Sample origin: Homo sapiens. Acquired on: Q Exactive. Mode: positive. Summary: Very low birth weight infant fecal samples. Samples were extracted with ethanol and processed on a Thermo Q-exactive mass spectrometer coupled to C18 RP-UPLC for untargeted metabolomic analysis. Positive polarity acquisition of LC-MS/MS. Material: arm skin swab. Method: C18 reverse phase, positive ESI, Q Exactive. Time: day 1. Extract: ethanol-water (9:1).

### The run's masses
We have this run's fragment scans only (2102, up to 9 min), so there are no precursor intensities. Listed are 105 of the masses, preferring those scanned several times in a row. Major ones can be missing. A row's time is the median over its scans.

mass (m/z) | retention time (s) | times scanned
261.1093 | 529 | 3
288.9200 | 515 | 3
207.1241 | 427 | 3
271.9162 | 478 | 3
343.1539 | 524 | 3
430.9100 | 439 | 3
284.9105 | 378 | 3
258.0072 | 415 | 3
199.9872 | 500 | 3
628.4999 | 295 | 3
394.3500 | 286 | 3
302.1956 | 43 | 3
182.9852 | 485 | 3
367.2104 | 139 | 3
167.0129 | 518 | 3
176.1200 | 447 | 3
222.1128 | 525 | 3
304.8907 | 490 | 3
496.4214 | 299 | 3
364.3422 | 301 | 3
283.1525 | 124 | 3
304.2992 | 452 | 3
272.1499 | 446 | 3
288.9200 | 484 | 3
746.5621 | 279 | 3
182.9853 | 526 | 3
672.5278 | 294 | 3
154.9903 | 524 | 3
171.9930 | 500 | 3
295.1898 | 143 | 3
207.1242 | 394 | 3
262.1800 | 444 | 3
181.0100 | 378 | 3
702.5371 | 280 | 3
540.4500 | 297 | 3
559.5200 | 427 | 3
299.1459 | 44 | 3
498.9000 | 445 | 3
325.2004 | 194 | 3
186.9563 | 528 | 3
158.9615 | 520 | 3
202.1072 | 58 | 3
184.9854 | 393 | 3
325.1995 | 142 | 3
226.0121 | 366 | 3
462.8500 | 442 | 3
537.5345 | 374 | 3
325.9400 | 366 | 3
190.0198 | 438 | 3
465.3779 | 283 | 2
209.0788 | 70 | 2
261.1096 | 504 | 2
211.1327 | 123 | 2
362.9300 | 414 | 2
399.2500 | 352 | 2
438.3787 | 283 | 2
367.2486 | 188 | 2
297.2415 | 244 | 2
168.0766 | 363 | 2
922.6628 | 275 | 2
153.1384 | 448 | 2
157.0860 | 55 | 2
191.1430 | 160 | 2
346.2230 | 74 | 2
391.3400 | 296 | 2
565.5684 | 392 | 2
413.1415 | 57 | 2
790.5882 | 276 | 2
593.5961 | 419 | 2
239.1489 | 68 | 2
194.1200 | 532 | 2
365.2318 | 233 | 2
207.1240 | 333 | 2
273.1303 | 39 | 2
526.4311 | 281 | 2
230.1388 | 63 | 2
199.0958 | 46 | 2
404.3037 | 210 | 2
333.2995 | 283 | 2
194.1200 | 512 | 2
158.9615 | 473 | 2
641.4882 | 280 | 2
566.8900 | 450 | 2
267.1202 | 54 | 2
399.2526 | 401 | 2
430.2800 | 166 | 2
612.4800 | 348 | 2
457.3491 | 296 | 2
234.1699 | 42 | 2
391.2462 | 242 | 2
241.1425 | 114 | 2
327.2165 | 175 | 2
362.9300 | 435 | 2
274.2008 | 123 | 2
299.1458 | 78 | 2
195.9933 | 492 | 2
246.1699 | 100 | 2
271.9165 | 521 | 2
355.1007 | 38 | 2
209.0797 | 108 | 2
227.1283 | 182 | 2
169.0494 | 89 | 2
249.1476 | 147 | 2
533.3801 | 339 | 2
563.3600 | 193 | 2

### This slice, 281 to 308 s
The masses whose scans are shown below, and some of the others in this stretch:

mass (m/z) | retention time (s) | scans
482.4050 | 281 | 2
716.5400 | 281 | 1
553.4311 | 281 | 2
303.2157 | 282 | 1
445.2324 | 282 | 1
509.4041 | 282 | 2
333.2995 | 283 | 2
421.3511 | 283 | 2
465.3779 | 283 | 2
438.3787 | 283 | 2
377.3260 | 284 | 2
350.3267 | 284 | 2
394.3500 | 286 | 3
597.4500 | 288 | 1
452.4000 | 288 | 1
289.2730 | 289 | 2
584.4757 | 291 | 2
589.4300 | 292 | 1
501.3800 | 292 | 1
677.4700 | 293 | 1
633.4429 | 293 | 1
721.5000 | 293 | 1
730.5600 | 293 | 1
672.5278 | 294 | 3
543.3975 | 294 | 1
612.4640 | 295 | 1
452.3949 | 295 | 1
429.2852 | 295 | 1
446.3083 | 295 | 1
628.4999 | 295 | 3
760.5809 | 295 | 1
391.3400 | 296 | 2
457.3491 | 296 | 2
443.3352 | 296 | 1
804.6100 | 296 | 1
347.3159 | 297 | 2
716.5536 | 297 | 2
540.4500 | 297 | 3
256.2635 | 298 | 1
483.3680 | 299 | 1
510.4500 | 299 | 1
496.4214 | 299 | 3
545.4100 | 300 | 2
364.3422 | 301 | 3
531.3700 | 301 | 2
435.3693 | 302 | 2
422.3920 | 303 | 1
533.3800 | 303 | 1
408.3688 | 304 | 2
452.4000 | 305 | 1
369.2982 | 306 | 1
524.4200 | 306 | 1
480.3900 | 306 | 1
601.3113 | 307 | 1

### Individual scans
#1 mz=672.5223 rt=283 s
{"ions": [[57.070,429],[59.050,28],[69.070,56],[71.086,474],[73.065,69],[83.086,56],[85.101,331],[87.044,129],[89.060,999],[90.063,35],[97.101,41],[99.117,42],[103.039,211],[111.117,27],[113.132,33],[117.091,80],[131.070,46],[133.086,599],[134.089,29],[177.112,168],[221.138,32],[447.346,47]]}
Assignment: Likely formula C34H70O11 ([M+NH4]+, ion C34H74NO11+). A better scan would help confirm this. Estimated probability 0.77.
Peaks: 57.070 C4H9+ | 69.070 C5H9+ | 71.086 C5H11+ | 73.065 C4H9O+ | 83.086 C6H11+ | 85.101 C6H13+ | 87.044 C4H7O2+ | 89.060 C4H9O2+ | 97.101 C7H13+ | 99.117 C7H15+ | 103.039 C4H7O3+ | 117.091 C6H13O2+ | 131.070 C6H11O3+ | 133.086 C6H13O3+ | 177.112 C8H17O4+
Candidates for C34H70O11 [M+NH4]+, with the chance of each: CCCCOC(C)COC(C)COC(C)COC(C)COC(C)COC(C)COC(C)COC(C)COC(C)COC(C)CO (15%) | CCCCOCC(C)OCC(C)OCC(C)OCC(C)OCC(C)OCC(C)OCC(C)OCC(C)OCC(C)OCC(C)O (in silico) (13%) | something else (72%)

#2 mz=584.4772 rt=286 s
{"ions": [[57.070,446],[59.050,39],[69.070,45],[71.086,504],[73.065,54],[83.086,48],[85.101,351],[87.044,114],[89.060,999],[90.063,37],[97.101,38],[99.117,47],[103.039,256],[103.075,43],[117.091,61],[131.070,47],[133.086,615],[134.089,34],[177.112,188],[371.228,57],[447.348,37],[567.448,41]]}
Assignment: [M+NH4]+ of C30H62O9; a weak lead is CCCCCCCCCCCCCCOCCOCCOCCOCCOCCOCCOCCOCCO or something close to it. Estimated probability 0.51. Class: Organooxygen compounds.
Peaks: 57.070 C4H9+ | 69.070 C5H9+ | 71.086 C5H11+ | 73.065 C4H9O+ | 83.086 C6H11+ | 85.101 C6H13+ | 87.044 C4H7O2+ | 89.060 C4H9O2+ | 99.117 C7H15+ | 103.039 C4H7O3+ | 103.075 C5H11O2+ | 117.091 C6H13O2+ | 131.070 C6H11O3+ | 133.086 C6H13O3+ | 177.112 C8H17O4+ | 371.228 C16H35O9+ | 567.448 C30H63O9+ (NH3 lost)

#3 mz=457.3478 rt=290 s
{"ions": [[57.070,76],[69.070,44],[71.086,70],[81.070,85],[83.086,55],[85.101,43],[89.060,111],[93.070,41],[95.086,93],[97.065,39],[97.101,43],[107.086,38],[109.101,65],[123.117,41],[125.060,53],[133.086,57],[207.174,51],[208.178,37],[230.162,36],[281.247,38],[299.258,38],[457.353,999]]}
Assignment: By mass alone: 123.117 C9H15+, 109.101 C8H13+, 107.086 C8H11+, 97.101 C7H13+, 95.086 C7H11+, 93.070 C7H9+, 89.060 C4H9O2+, 85.101 C6H13+, 83.086 C6H11+, 81.070 C6H9+, 71.086 C5H11+, 69.070 C5H9+, 57.070 C4H9+. No confident formula. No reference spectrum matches.

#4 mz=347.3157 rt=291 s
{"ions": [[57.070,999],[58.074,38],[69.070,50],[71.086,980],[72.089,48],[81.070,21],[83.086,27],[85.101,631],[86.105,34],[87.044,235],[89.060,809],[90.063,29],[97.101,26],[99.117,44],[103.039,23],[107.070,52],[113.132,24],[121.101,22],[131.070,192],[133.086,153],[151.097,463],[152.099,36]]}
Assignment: [M+H]+ of C20H42O4; a weak lead is 2-[2-(2-tetradecoxyethoxy)ethoxy]ethanol, CCCCCCCCCCCCCCOCCOCCOCCO or something close to it. Estimated probability 0.69. Class: Organooxygen compounds.
Peaks: 57.070 C4H9+ | 69.070 C5H9+ | 71.086 C5H11+ | 85.101 C6H13+ | 87.044 C4H7O2+ | 99.117 C7H15+ | 107.070 C4H11O3+ | 131.070 C6H11O3+ | 151.097 C6H15O4+

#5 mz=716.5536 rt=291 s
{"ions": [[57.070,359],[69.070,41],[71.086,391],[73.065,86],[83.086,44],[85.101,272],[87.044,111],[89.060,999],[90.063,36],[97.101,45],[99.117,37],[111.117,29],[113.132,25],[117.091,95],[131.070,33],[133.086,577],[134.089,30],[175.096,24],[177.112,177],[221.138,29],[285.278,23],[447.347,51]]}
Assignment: [M+NH4]+ of C36H74O12; a weak lead is CCCCCCCCCCCCCCOCCOCCOCCOCCOCCOCCOCCOCCOCCOCCOCCO or something close to it. Estimated probability 0.56. Class: Organooxygen compounds.
Peaks: 57.070 C4H9+ | 69.070 C5H9+ | 71.086 C5H11+ | 73.065 C4H9O+ | 83.086 C6H11+ | 85.101 C6H13+ | 87.044 C4H7O2+ | 89.060 C4H9O2+ | 97.101 C7H13+ | 117.091 C6H13O2+ | 133.086 C6H13O3+ | 177.112 C8H17O4+

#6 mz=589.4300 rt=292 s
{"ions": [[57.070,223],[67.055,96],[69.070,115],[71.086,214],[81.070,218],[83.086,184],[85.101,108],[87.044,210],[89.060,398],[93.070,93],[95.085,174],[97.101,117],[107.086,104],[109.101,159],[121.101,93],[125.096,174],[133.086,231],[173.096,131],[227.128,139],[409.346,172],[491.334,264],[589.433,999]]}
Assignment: Comes out with scan 2, and together they fit one molecule, C30H62O9, as [M+NH4]+ there and [M+Na]+ here. Going by this scan only: By mass alone: 109.101 C8H13+, 107.086 C8H11+, 97.101 C7H13+, 95.085 C7H11+, 93.070 C7H9+, 89.060 C4H9O2+, 87.044 C4H7O2+, 85.101 C6H13+, 83.086 C6H11+, 81.070 C6H9+, 71.086 C5H11+, 69.070 C5H9+, 67.055 C5H7+, 57.070 C4H9+. Tentative formulas, best first: C32H61O9+, score 0.48. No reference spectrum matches.

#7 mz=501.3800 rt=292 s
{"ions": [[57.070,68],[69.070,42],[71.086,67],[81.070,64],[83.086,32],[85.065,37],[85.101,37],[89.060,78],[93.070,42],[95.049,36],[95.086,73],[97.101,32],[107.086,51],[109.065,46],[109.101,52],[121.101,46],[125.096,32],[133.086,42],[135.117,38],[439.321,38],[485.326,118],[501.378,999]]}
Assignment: Ion formula probably C28H53O7+. A better scan would help confirm this. Estimated probability 0.67.
Peaks: 57.070 C4H9+ | 69.070 C5H9+ | 71.086 C5H11+ | 81.070 C6H9+ | 83.086 C6H11+ | 85.065 C5H9O+ | 85.101 C6H13+ | 93.070 C7H9+ | 95.049 C6H7O+ | 95.086 C7H11+ | 97.101 C7H13+ | 107.086 C8H11+ | 109.065 C7H9O+ | 109.101 C8H13+ | 135.117 C10H15+ | 501.378 C28H53O7+ (precursor)

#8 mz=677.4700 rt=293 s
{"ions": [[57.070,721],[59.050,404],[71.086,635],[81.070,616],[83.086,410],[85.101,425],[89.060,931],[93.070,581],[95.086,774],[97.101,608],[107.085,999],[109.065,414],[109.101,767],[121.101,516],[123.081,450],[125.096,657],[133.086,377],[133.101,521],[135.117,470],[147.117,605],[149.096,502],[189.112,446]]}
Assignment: By mass alone: 147.117 C11H15+, 135.117 C10H15+, 133.101 C10H13+, 109.101 C8H13+, 107.085 C8H11+, 97.101 C7H13+, 95.086 C7H11+, 93.070 C7H9+, 89.060 C4H9O2+, 85.101 C6H13+, 83.086 C6H11+, 81.070 C6H9+, 71.086 C5H11+, 59.050 C3H7O+, 57.070 C4H9+. No confident formula. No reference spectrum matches.

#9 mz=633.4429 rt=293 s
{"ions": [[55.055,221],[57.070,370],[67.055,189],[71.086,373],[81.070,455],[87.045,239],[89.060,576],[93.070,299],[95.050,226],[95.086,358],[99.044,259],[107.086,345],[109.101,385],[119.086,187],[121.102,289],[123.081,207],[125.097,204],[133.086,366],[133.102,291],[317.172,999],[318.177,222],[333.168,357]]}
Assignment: By mass alone: 133.102 C10H13+, 119.086 C9H11+, 109.101 C8H13+, 107.086 C8H11+, 95.086 C7H11+, 93.070 C7H9+, 89.060 C4H9O2+, 87.045 C4H7O2+, 81.070 C6H9+, 71.086 C5H11+, 67.055 C5H7+, 57.070 C4H9+, 55.055 C4H7+. No confident formula. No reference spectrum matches.

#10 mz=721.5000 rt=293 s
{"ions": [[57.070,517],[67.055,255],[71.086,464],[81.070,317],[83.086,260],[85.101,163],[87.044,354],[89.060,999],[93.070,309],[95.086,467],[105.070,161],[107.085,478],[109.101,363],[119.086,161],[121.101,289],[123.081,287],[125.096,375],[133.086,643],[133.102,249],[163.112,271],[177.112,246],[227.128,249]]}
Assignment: By mass alone: 133.102 C10H13+, 119.086 C9H11+, 109.101 C8H13+, 107.085 C8H11+, 105.070 C8H9+, 95.086 C7H11+, 93.070 C7H9+, 89.060 C4H9O2+, 87.044 C4H7O2+, 85.101 C6H13+, 83.086 C6H11+, 81.070 C6H9+, 71.086 C5H11+, 67.055 C5H7+, 57.070 C4H9+. Tentative formulas, best first: C38H74O10P+, score 0.35; C40H69N2O9+, score 0.20. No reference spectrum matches.

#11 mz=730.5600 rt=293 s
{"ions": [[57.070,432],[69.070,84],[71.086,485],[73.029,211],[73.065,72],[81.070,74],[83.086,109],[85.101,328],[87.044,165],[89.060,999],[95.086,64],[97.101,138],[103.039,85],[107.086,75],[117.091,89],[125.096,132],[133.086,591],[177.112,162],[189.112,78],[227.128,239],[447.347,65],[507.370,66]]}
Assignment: By mass alone: 107.086 C8H11+, 103.039 C4H7O3+, 97.101 C7H13+, 95.086 C7H11+, 89.060 C4H9O2+, 87.044 C4H7O2+, 85.101 C6H13+, 83.086 C6H11+, 81.070 C6H9+, 73.029 C3H5O2+, 71.086 C5H11+, 69.070 C5H9+, 57.070 C4H9+. No confident formula. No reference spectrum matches.

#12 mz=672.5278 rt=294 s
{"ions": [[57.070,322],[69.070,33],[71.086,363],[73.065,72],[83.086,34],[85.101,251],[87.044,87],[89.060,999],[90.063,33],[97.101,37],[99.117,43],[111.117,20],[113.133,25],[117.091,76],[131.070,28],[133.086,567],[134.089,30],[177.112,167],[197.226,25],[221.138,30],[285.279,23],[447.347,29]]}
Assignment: [M+NH4]+ of C34H70O11; a weak lead is CCCCCCCCCCCCCCOCCOCCOCCOCCOCCOCCOCCOCCOCCOCCO or something close to it. Estimated probability 0.59. Class: Organooxygen compounds.
Peaks: 57.070 C4H9+ | 71.086 C5H11+ | 73.065 C4H9O+ | 85.101 C6H13+ | 87.044 C4H7O2+ | 89.060 C4H9O2+ | 99.117 C7H15+ | 117.091 C6H13O2+ | 133.086 C6H13O3+ | 177.112 C8H17O4+

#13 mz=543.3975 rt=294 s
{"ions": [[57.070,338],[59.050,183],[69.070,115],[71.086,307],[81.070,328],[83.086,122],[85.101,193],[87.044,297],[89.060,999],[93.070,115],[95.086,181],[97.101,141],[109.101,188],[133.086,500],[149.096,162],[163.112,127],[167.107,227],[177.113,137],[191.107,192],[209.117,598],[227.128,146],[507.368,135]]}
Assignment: By mass alone: 109.101 C8H13+, 97.101 C7H13+, 95.086 C7H11+, 93.070 C7H9+, 89.060 C4H9O2+, 87.044 C4H7O2+, 85.101 C6H13+, 83.086 C6H11+, 81.070 C6H9+, 71.086 C5H11+, 69.070 C5H9+, 59.050 C3H7O+, 57.070 C4H9+. Tentative formulas, best first: C29H55N2O7+, score 0.08. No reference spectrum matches.

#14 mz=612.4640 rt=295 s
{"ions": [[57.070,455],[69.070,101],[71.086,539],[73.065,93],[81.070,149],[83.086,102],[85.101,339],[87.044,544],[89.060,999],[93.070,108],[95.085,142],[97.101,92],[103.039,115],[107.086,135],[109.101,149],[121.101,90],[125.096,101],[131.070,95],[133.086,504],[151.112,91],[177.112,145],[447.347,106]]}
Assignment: Likely formula C31H62O10 ([M+NH4]+, ion C31H66NO10+). A better scan would help confirm this. Estimated probability 0.86.
Peaks: 57.070 C4H9+ | 69.070 C5H9+ | 71.086 C5H11+ | 73.065 C4H9O+ | 81.070 C6H9+ | 83.086 C6H11+ | 85.101 C6H13+ | 87.044 C4H7O2+ | 89.060 C4H9O2+ | 93.070 C7H9+ | 95.085 C7H11+ | 97.101 C7H13+ | 103.039 C4H7O3+ | 107.086 C8H11+ | 109.101 C8H13+ | 131.070 C6H11O3+ | 133.086 C6H13O3+ | 151.112 C10H15O+ | 177.112 C8H17O4+

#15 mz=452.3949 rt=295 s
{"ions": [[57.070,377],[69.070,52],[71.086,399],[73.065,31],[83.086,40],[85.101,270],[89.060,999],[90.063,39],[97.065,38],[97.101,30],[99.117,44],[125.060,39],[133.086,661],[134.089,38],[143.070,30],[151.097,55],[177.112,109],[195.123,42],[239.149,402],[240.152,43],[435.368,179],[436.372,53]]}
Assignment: [M+NH4]+ of C24H50O6; a weak lead is CCCCCCCCCCCCCCOCCOCCOCCOCCOCCO or something close to it. Estimated probability 0.55. Class: Organooxygen compounds.
Peaks: 57.070 C4H9+ | 69.070 C5H9+ | 71.086 C5H11+ | 85.101 C6H13+ | 99.117 C7H15+ | 151.097 C6H15O4+ | 195.123 C8H19O5+ | 239.149 C10H23O6+ | 435.368 C24H51O6+ (NH3 lost)

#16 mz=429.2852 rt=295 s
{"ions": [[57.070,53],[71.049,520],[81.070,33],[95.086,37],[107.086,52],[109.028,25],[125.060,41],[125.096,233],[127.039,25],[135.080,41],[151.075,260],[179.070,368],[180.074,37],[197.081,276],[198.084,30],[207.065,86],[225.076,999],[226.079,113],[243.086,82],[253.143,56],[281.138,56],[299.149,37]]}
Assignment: Likely formula C23H40O7 ([M+H]+, ion C23H41O7+). Estimated probability 0.89.
Peaks: 57.070 C4H9+ | 71.049 C4H7O+ | 107.086 C8H11+ | 125.060 C7H9O2+ | 135.080 C9H11O+ | 151.075 C9H11O2+ | 179.070 C10H11O3+ | 197.081 C10H13O4+ | 207.065 C11H11O4+ | 225.076 C11H13O5+ | 243.086 C11H15O6+ | 253.143 C14H21O4+

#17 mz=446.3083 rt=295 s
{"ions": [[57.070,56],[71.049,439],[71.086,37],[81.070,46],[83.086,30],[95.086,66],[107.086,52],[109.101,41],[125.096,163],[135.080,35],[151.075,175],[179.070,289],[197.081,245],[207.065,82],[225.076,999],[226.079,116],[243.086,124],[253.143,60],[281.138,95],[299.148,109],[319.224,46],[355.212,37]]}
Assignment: Appears at about the same time as scan 16, and together they fit one molecule, C23H40O7, as [M+H]+ there and [M+NH4]+ here. The ion is then C23H44NO7+.
Peaks: 57.070 C4H9+ | 71.049 C4H7O+ | 81.070 C6H9+ | 95.086 C7H11+ | 107.086 C8H11+ | 109.101 C8H13+ | 151.075 C9H11O2+ | 179.070 C10H11O3+ | 197.081 C10H13O4+ | 207.065 C11H11O4+ | 225.076 C11H13O5+ | 243.086 C11H15O6+

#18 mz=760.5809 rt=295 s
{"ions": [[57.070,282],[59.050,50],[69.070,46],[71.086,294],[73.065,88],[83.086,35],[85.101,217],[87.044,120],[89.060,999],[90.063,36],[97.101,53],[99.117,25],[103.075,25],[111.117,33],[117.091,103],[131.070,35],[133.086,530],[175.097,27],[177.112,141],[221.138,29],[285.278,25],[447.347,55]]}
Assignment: [M+NH4]+ of C38H78O13; a weak lead is CCCCCCCCCCCCCCOCCOCCOCCOCCOCCOCCOCCOCCOCCOCCOCCOCCO or something close to it. Estimated probability 0.53. Class: Organooxygen compounds.
Peaks: 57.070 C4H9+ | 59.050 C3H7O+ | 69.070 C5H9+ | 71.086 C5H11+ | 73.065 C4H9O+ | 85.101 C6H13+ | 87.044 C4H7O2+ | 89.060 C4H9O2+ | 97.101 C7H13+ | 117.091 C6H13O2+ | 133.086 C6H13O3+ | 177.112 C8H17O4+

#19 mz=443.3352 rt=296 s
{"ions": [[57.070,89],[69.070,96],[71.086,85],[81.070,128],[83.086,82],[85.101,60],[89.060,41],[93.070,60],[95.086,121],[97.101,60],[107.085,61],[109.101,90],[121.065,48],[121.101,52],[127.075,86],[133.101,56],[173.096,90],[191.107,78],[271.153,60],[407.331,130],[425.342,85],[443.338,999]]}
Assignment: Ion formula probably C23H48NaO6+. This ion alone may not settle the call. Estimated probability 0.72.
Peaks: 57.070 C4H9+ | 69.070 C5H9+ | 71.086 C5H11+ | 81.070 C6H9+ | 83.086 C6H11+ | 85.101 C6H13+ | 93.070 C7H9+ | 95.086 C7H11+ | 97.101 C7H13+ | 107.085 C8H11+ | 109.101 C8H13+ | 121.065 C8H9O+ | 127.075 C7H11O2+ | 133.101 C10H13+ | 271.153 C12H24NaO5+ | 443.338 C23H48NaO6+ (precursor)

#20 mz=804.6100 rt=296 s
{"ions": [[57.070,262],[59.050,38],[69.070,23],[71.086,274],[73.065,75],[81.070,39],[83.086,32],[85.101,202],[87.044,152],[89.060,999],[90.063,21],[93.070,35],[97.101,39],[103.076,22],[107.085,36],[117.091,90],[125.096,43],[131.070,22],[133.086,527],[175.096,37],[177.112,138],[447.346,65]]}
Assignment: [M+NH4]+ of C40H82O14; a weak lead is CCCCCCCCCCCCCCOCCOCCOCCOCCOCCOCCOCCOCCOCCOCCOCCOCCOCCO or something close to it. Estimated probability 0.51. Class: Organooxygen compounds.
Peaks: 57.070 C4H9+ | 71.086 C5H11+ | 73.065 C4H9O+ | 85.101 C6H13+ | 87.044 C4H7O2+ | 89.060 C4H9O2+ | 117.091 C6H13O2+ | 133.086 C6H13O3+ | 177.112 C8H17O4+
Candidates for C40H82O14 [M+NH4]+, with the chance of each: CCCCCCCCCCCCCCOCCOCCOCCOCCOCCOCCOCCOCCOCCOCCOCCOCCOCCO (37%) | something else (63%)

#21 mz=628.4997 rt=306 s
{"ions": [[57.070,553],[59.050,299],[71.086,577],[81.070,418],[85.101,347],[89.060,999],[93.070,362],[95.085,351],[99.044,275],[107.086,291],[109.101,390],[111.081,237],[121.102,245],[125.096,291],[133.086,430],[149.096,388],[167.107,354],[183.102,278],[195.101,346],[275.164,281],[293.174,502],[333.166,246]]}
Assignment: Likely formula C32H66O10 ([M+NH4]+, ion C32H70NO10+). A better scan would help confirm this. Estimated probability 0.80.
Peaks: 57.070 C4H9+ | 59.050 C3H7O+ | 71.086 C5H11+ | 81.070 C6H9+ | 85.101 C6H13+ | 89.060 C4H9O2+ | 93.070 C7H9+ | 95.085 C7H11+ | 99.044 C5H7O2+ | 107.086 C8H11+ | 109.101 C8H13+ | 111.081 C7H11O+ | 133.086 C6H13O3+ | 149.096 C10H13O+ | 167.107 C10H15O2+ | 183.102 C10H15O3+ | 195.101 C11H15O3+ | 275.164 C17H23O3+ | 293.174 C17H25O4+

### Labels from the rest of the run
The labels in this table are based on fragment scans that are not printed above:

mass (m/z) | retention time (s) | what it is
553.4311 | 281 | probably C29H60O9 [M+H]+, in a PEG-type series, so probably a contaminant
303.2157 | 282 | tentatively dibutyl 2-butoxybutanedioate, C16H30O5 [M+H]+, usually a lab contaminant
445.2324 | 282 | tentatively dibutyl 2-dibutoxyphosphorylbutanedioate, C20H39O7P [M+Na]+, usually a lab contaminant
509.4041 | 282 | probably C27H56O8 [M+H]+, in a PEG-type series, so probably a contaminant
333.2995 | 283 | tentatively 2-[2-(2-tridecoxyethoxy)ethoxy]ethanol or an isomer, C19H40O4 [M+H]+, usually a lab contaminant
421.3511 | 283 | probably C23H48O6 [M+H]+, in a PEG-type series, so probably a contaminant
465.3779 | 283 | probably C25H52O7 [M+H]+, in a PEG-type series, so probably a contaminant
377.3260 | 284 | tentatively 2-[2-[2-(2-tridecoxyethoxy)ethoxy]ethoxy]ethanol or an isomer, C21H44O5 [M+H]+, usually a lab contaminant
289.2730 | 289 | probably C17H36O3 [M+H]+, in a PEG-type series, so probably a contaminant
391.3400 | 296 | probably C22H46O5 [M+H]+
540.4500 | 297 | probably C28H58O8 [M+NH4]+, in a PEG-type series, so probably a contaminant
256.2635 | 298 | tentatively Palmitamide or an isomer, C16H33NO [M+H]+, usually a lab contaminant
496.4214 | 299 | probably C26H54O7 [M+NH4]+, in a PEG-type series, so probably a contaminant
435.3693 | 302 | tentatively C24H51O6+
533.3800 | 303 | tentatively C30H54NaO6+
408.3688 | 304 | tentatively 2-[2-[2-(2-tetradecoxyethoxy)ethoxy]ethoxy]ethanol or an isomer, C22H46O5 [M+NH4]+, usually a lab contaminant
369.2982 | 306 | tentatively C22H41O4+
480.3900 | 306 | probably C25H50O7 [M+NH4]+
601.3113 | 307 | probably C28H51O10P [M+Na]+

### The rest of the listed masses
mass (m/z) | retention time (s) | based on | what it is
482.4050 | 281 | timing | probably [M+NH4]+ of the molecule that gives 465.3779 (C25H52O7), in a PEG-type series, so probably a contaminant
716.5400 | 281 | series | likely an ethoxylated polymer, one of a series with steps of C2H4O
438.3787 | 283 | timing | probably [M+NH4]+ of the molecule that gives 421.3511 (C23H48O6), in a PEG-type series, so probably a contaminant
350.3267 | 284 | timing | probably [M+NH4]+ of the molecule that gives 333.2995 (tentatively 2-[2-(2-tridecoxyethoxy)ethoxy]ethanol or an isomer), usually a lab contaminant
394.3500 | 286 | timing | probably [M+NH4]+ of the molecule that gives 377.3260 (C21H44O5), usually a lab contaminant
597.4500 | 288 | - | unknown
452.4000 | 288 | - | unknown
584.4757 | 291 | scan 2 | tentatively CCCCCCCCCCCCCCOCCOCCOCCOCCOCCOCCOCCOCCO or an isomer, C30H62O9 [M+NH4]+, usually a lab contaminant
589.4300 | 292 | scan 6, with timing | probably [M+Na]+ of the molecule that gives 584.4757 (tentatively CCCCCCCCCCCCCCOCCOCCOCCOCCOCCOCCOCCOCCO or an isomer), usually a lab contaminant
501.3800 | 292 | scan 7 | tentatively C28H53O7+
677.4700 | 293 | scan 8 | unknown
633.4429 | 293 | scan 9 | unknown
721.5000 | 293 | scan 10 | unknown
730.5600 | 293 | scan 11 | unknown
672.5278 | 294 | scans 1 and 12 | tentatively CCCCCCCCCCCCCCOCCOCCOCCOCCOCCOCCOCCOCCOCCOCCO or an isomer, C34H70O11 [M+NH4]+, usually a lab contaminant
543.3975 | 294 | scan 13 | unknown
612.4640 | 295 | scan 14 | probably C31H62O10 [M+NH4]+
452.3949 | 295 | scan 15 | tentatively CCCCCCCCCCCCCCOCCOCCOCCOCCOCCO or an isomer, C24H50O6 [M+NH4]+, usually a lab contaminant
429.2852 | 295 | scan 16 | probably C23H40O7 [M+H]+
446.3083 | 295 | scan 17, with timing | probably [M+NH4]+ of the molecule that gives 429.2852 (C23H40O7)
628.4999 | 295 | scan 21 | probably C32H66O10 [M+NH4]+, in a PEG-type series, so probably a contaminant
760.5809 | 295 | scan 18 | tentatively CCCCCCCCCCCCCCOCCOCCOCCOCCOCCOCCOCCOCCOCCOCCOCCOCCO or an isomer, C38H78O13 [M+NH4]+, usually a lab contaminant
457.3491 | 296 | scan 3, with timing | probably [M+Na]+ of the molecule that gives 452.3949 (tentatively CCCCCCCCCCCCCCOCCOCCOCCOCCOCCO or an isomer), usually a lab contaminant
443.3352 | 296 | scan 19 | tentatively C23H48NaO6+
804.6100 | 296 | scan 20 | tentatively CCCCCCCCCCCCCCOCCOCCOCCOCCOCCOCCOCCOCCOCCOCCOCCOCCOCCO or an isomer, C40H82O14 [M+NH4]+, usually a lab contaminant
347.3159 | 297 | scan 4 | tentatively 2-[2-(2-tetradecoxyethoxy)ethoxy]ethanol or an isomer, C20H42O4 [M+H]+, usually a lab contaminant
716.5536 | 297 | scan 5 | tentatively CCCCCCCCCCCCCCOCCOCCOCCOCCOCCOCCOCCOCCOCCOCCOCCO or an isomer, C36H74O12 [M+NH4]+, usually a lab contaminant
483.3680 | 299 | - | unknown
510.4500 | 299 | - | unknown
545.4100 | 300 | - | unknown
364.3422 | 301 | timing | probably [M+NH4]+ of the molecule that gives 347.3159 (tentatively 2-[2-(2-tetradecoxyethoxy)ethoxy]ethanol or an isomer), usually a lab contaminant
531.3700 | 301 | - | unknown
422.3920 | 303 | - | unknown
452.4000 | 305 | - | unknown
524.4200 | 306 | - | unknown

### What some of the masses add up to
- At 283 s, 2 masses probably come from one molecule, tentatively 2-[2-(2-tridecoxyethoxy)ethoxy]ethanol or an isomer (C19H40O4), usually a lab contaminant: 333.2995 [M+H]+ and 350.3267 [M+NH4]+.
- At 283 s, 2 masses probably come from one molecule, C23H48O6, in a PEG-type series, so probably a contaminant: 421.3511 [M+H]+ and 438.3787 [M+NH4]+.
- At 283 s, 2 masses probably come from one molecule, C25H52O7, in a PEG-type series, so probably a contaminant: 465.3779 [M+H]+ and 482.4050 [M+NH4]+.
- At 284 s, 2 masses probably come from one molecule, tentatively 2-[2-[2-(2-tridecoxyethoxy)ethoxy]ethoxy]ethanol or an isomer (C21H44O5), usually a lab contaminant: 377.3260 [M+H]+ and 394.3500 [M+NH4]+.
- At 291 s, 2 masses probably come from one molecule, tentatively CCCCCCCCCCCCCCOCCOCCOCCOCCOCCOCCOCCOCCO or an isomer (C30H62O9), usually a lab contaminant: 584.4757 [M+NH4]+ and 589.4300 [M+Na]+.
- At 295 s, 2 masses probably come from one molecule, tentatively CCCCCCCCCCCCCCOCCOCCOCCOCCOCCO or an isomer (C24H50O6), usually a lab contaminant: 452.3949 [M+NH4]+ and 457.3491 [M+Na]+.
- At 295 s, 2 masses probably come from one molecule, C23H40O7: 429.2852 [M+H]+ and 446.3083 [M+NH4]+.
- At 297 s, 2 masses probably come from one molecule, tentatively 2-[2-(2-tetradecoxyethoxy)ethoxy]ethanol or an isomer (C20H42O4), usually a lab contaminant: 347.3159 [M+H]+ and 364.3422 [M+NH4]+.